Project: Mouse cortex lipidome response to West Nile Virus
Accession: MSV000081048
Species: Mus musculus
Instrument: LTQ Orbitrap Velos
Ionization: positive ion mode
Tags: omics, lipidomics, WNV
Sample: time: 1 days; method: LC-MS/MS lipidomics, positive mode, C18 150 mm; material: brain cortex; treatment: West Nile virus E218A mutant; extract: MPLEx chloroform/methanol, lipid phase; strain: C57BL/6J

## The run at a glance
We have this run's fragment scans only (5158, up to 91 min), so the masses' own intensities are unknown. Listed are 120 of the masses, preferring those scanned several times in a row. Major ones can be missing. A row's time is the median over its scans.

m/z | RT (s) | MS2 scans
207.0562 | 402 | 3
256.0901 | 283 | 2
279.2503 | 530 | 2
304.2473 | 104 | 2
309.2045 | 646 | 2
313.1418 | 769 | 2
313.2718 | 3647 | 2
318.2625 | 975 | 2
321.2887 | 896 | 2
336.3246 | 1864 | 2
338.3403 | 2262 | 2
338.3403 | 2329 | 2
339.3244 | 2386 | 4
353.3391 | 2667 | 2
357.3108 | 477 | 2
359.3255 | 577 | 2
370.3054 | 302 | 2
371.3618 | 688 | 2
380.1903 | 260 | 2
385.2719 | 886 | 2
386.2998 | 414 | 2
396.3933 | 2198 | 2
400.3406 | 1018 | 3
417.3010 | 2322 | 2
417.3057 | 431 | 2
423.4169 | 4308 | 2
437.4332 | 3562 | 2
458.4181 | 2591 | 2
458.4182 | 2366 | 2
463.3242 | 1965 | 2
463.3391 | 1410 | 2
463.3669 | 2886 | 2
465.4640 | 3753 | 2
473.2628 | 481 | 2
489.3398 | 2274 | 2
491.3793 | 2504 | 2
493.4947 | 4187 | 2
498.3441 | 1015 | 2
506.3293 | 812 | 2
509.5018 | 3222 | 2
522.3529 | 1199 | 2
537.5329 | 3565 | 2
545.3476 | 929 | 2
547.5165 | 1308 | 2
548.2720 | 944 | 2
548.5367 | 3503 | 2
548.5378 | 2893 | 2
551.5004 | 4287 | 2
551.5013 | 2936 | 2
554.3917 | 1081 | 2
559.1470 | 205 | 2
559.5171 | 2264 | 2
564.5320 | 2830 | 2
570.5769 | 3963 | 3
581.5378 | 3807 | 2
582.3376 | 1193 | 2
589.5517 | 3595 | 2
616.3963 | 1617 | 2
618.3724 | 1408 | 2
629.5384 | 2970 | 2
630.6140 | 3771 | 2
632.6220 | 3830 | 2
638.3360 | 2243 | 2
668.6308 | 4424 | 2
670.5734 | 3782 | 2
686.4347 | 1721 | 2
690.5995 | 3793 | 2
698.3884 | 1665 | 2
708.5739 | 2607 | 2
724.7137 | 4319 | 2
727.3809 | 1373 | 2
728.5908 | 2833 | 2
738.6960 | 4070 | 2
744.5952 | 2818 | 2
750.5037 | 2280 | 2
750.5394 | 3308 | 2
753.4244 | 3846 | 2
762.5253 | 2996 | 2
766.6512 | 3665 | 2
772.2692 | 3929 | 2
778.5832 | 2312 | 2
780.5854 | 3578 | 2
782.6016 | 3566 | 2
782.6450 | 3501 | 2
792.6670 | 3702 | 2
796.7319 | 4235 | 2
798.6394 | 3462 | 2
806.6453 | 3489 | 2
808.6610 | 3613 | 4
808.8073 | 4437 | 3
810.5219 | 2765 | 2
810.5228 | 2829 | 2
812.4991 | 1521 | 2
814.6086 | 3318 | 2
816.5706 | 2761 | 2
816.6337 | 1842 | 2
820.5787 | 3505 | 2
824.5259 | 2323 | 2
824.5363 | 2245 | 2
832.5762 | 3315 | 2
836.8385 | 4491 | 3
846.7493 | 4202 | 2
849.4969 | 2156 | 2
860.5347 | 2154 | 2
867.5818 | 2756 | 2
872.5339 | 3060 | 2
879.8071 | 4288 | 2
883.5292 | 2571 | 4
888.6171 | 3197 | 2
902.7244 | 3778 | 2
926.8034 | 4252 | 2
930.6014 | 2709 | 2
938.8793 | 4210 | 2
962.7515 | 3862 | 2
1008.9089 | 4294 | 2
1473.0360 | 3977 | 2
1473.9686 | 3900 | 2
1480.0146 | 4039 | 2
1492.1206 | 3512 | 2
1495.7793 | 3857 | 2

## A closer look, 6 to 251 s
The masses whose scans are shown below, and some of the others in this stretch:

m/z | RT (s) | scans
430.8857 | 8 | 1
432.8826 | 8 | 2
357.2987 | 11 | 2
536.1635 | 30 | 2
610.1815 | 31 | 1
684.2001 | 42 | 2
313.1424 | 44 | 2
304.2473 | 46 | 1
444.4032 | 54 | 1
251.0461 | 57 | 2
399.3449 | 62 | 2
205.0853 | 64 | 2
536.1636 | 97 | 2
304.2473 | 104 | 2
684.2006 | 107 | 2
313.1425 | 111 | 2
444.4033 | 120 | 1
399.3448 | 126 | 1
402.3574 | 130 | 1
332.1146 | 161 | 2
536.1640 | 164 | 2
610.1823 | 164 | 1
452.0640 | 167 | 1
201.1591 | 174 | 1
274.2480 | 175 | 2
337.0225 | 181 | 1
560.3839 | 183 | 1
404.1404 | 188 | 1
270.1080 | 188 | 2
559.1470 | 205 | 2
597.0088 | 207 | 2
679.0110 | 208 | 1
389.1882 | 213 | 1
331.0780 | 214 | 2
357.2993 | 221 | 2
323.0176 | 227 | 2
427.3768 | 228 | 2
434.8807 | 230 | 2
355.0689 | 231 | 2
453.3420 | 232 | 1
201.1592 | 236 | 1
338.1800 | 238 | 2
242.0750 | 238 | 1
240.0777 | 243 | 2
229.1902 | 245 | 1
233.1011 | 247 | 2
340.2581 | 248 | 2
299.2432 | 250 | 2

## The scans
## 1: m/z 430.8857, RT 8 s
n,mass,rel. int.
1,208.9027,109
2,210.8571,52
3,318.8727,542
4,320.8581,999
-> Likely inorganic or metal-containing ion. This scan alone may not settle the call.

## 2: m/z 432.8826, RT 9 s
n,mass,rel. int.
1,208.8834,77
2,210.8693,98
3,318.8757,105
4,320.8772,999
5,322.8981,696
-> Likely inorganic or metal-containing ion. This scan alone may not settle the call.

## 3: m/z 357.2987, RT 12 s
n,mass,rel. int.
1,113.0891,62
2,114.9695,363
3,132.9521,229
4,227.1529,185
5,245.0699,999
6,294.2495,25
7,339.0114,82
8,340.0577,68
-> Best ion formula, uncertain: C21H41O4+. This scan alone may not settle the call. Some main peaks are unassigned, so the spectrum may be mixed.

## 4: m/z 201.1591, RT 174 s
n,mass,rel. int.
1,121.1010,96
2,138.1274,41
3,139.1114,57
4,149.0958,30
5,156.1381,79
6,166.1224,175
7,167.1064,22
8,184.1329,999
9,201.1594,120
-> Ion formula C10H21N2O2+; adduct and structure open. Likely class: Fatty Acyls.
Peaks:
- m/z 201.1594 C10H21N2O2+ (precursor)
- m/z 184.1329 C10H18NO2+ (NH3 lost)
- m/z 166.1224 C10H16NO+ (H2O + NH3 lost)
- m/z 156.1381 C9H18NO+ (CH3NO lost)
- m/z 139.1114 C9H15O+ (CH6N2O lost)
- m/z 138.1274 C9H16N+ (CH5NO2 lost)
- m/z 121.1010 C9H13+

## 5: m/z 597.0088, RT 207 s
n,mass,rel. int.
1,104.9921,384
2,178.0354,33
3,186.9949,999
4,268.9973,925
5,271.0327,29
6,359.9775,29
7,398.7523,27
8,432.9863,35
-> Probably not a sample metabolite as such: salt cluster ion, C14H21O14Na8+.

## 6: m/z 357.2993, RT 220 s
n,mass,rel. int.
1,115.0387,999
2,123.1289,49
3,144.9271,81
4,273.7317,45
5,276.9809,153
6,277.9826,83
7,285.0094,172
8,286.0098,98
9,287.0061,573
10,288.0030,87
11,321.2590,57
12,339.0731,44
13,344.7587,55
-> Best ion formula, uncertain: C21H41O4+. Likely class: Fatty Acyls. This scan alone may not settle the call.
Peaks:
- m/z 115.0387 C5H7O3+

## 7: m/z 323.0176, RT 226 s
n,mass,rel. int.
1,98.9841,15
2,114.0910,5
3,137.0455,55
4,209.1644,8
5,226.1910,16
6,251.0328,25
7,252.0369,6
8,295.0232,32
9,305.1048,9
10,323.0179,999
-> Mass differences fit CO to 295.0232. By mass alone: 137.0455 C5H5N4O+. No confident formula. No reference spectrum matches.

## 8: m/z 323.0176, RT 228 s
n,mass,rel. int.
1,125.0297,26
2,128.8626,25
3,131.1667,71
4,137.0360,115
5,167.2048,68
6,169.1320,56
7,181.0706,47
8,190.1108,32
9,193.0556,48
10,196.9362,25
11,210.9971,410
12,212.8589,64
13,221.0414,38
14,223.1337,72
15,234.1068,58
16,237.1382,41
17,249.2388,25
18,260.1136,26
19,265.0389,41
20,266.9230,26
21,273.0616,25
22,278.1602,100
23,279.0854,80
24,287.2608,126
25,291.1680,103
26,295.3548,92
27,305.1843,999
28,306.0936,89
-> Best ion formula, uncertain: C9H13N2O7P2+.

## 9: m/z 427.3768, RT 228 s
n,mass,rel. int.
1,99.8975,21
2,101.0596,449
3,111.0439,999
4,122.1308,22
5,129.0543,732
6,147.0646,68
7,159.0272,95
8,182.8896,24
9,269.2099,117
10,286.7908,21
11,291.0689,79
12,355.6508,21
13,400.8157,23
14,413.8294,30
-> C26H51O4+; most likely C26H50O4 as [M+H]+. No structure assigned. Likely class: Fatty Acyls.
Possible structures for C26H50O4 [M+H]+ (probability):
- bis(8-methylnonyl) hexanedioate, CC(C)CCCCCCCOC(=O)CCCCC(=O)OCCCCCCCC(C)C (0.21)
- didecyl hexanedioate, CCCCCCCCCCOC(=O)CCCCC(=O)OCCCCCCCCCC (0.08)
- bis(5-methyl-2-propan-2-ylhexyl) hexanedioate, CC(C)CCC(COC(=O)CCCCC(=O)OCC(CCC(C)C)C(C)C)C(C)C (0.03)
- none of these (0.68)
Peaks:
- m/z 269.2099 C16H29O3+ (C10H22O lost)
- m/z 147.0646 C6H11O4+
- m/z 129.0543 C6H9O3+
- m/z 111.0439 C6H7O2+
- m/z 101.0596 C5H9O2+

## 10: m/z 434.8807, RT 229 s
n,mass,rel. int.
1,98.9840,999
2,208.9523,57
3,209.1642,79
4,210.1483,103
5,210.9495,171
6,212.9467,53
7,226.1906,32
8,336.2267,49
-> Likely inorganic or metal-containing ion.

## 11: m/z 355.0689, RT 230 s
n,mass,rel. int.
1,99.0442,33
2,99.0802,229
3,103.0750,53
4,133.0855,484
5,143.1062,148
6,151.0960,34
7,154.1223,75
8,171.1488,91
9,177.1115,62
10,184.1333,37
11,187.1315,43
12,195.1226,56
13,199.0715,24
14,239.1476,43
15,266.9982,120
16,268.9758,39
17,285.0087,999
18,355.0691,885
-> Likely siloxane background ion. This scan alone may not settle the call.

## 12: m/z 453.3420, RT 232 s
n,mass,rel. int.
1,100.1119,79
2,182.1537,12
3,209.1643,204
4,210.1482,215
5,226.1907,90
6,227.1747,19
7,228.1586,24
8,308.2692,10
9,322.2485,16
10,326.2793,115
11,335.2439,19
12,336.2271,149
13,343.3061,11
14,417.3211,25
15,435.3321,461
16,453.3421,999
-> Ion formula C24H45N4O4+; adduct and structure open. Likely class: Lactams.
Peaks:
- m/z 453.3421 C24H45N4O4+ (precursor)
- m/z 435.3321 C24H43N4O3+ (H2O lost)
- m/z 417.3211 C24H41N4O2+ (2 H2O lost)
- m/z 336.2271 C18H30N3O3+ (C6H15NO lost)
- m/z 335.2439 C18H31N4O2+ (C6H14O2 lost)
- m/z 326.2793 C18H36N3O2+ (C6H9NO2 lost)
- m/z 228.1586 C12H22NO3+
- m/z 227.1747 C12H23N2O2+
- m/z 226.1907 C12H24N3O+
- m/z 210.1482 C12H20NO2+
- m/z 209.1643 C12H21N2O+
- m/z 100.1119 C6H14N+

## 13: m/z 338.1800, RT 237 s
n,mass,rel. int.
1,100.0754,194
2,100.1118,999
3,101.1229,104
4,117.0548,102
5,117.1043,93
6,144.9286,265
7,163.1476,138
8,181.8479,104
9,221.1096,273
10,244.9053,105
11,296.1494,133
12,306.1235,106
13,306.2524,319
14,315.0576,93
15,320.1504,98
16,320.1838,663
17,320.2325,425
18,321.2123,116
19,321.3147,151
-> By mass alone: 117.0548 C5H9O3+, 100.1118 C6H14N+. No confident formula. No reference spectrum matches.

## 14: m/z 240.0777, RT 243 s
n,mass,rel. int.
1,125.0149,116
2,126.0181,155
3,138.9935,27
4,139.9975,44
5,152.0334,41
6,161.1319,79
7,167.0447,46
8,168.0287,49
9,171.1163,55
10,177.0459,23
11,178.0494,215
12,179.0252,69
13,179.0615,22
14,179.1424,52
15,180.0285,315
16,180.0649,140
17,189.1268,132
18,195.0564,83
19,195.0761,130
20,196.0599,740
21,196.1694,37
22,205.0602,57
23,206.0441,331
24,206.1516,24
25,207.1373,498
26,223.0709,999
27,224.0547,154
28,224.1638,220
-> Ion formula C12H15ClNO2+; adduct and structure open. This scan alone may not settle the call. Some main peaks are unassigned, so the spectrum may be mixed.

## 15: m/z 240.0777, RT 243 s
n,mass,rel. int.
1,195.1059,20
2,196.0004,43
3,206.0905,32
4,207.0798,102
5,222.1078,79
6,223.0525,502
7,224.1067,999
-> Ion formula C12H15ClNO2+; adduct and structure open. This scan alone may not settle the call. Some main peaks are unassigned, so the spectrum may be mixed.

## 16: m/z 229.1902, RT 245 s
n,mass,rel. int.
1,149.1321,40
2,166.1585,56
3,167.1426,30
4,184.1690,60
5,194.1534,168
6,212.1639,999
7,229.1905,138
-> Ion formula C12H25N2O2+; adduct and structure open.
Possible structures (probability):
- Dodecanediamide, NC(=O)CCCCCCCCCCC(N)=O as [M+H]+ (0.44)
- 2,9-dimethyldecanediamide, CC(CCCCCCC(C)C(N)=O)C(N)=O as [M+H]+ (0.06)
- azacyclotridecane-2,13-dione, O=C1CCCCCCCCCCC(=O)N1 as [M+NH4]+ (0.04)
- none of these (0.46)
Peaks:
- m/z 229.1905 C12H25N2O2+ (precursor)
- m/z 212.1639 C12H22NO2+ (NH3 lost)
- m/z 194.1534 C12H20NO+ (H2O + NH3 lost)
- m/z 184.1690 C11H22NO+ (CH3NO lost)
- m/z 166.1585 C11H20N+ (CH5NO2 lost)
- m/z 149.1321 C11H17+

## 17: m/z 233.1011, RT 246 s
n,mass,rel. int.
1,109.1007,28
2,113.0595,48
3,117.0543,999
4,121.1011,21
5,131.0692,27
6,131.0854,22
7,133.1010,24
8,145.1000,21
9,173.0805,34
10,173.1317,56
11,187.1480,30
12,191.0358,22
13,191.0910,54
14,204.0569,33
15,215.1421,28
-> Ion formula C10H17O6+; adduct and structure open.
Peaks:
- m/z 191.0910 C8H15O5+ (C2H2O lost)
- m/z 117.0543 C5H9O3+ (C5H8O3 lost)
- m/z 113.0595 C6H9O2+ (C4H8O4 lost)

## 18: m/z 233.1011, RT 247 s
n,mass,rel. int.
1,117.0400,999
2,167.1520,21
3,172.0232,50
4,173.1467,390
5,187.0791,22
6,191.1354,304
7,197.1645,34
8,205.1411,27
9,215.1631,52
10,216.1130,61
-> Ion formula C10H17O6+; adduct and structure open. This scan alone may not settle the call.

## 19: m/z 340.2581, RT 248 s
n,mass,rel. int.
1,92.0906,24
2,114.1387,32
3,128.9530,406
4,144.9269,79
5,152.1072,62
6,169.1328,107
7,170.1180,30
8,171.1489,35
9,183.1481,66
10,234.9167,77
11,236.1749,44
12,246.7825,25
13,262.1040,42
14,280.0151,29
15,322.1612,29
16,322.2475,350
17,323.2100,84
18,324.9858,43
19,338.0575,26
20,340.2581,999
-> Ion formula C18H34N3O3+; adduct and structure open. This scan alone may not settle the call.

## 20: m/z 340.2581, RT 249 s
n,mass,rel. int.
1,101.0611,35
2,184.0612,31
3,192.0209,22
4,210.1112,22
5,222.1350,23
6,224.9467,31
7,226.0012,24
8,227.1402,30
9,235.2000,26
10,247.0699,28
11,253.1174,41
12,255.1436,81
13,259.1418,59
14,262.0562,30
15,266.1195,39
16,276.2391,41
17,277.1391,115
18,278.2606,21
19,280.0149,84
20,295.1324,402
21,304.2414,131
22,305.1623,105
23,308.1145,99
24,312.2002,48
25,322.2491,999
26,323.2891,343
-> Ion formula C18H34N3O3+; adduct and structure open. This scan alone may not settle the call.

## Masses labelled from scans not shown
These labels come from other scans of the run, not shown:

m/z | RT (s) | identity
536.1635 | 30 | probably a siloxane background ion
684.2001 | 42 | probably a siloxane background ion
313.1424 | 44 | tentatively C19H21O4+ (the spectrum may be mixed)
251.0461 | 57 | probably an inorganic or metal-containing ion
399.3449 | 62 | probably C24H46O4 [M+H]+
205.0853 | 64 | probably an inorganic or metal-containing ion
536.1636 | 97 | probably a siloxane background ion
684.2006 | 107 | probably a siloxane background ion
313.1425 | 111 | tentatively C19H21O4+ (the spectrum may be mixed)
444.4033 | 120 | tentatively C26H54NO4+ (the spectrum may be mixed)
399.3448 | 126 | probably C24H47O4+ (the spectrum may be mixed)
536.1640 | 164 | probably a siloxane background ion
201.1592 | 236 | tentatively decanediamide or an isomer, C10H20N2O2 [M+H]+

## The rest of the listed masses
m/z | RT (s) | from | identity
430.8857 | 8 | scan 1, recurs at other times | probably an inorganic or metal-containing ion (perhaps background, or a peak's tail)
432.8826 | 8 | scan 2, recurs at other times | probably an inorganic or metal-containing ion (perhaps background, or a peak's tail)
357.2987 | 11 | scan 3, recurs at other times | tentatively C21H41O4+ (the spectrum may be mixed) (perhaps background, or a peak's tail)
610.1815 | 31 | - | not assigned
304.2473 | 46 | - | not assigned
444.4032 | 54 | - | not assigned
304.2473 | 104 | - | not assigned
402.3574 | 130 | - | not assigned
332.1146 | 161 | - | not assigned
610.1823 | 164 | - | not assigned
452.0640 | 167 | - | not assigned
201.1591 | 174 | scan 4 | C10H21N2O2+
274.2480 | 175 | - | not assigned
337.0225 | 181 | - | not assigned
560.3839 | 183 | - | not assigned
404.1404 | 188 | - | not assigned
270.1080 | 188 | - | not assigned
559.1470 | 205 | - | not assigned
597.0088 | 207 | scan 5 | probably a salt cluster ion
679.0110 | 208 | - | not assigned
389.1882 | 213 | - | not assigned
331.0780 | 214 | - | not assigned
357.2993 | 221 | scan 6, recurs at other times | tentatively C21H41O4+ (perhaps background, or a peak's tail)
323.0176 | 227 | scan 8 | tentatively C9H13N2O7P2+
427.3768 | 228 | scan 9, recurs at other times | probably C26H50O4 [M+H]+ (perhaps background, or a peak's tail)
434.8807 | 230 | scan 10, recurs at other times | probably an inorganic or metal-containing ion (perhaps background, or a peak's tail)
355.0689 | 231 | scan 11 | probably a siloxane background ion
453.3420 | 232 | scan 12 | C24H45N4O4+
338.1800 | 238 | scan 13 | not assigned
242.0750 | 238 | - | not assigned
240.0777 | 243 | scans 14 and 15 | probably C12H15ClNO2+ (the spectrum may be mixed)
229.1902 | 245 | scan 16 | C12H25N2O2+
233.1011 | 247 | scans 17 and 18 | C10H17O6+
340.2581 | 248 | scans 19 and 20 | probably C18H34N3O3+
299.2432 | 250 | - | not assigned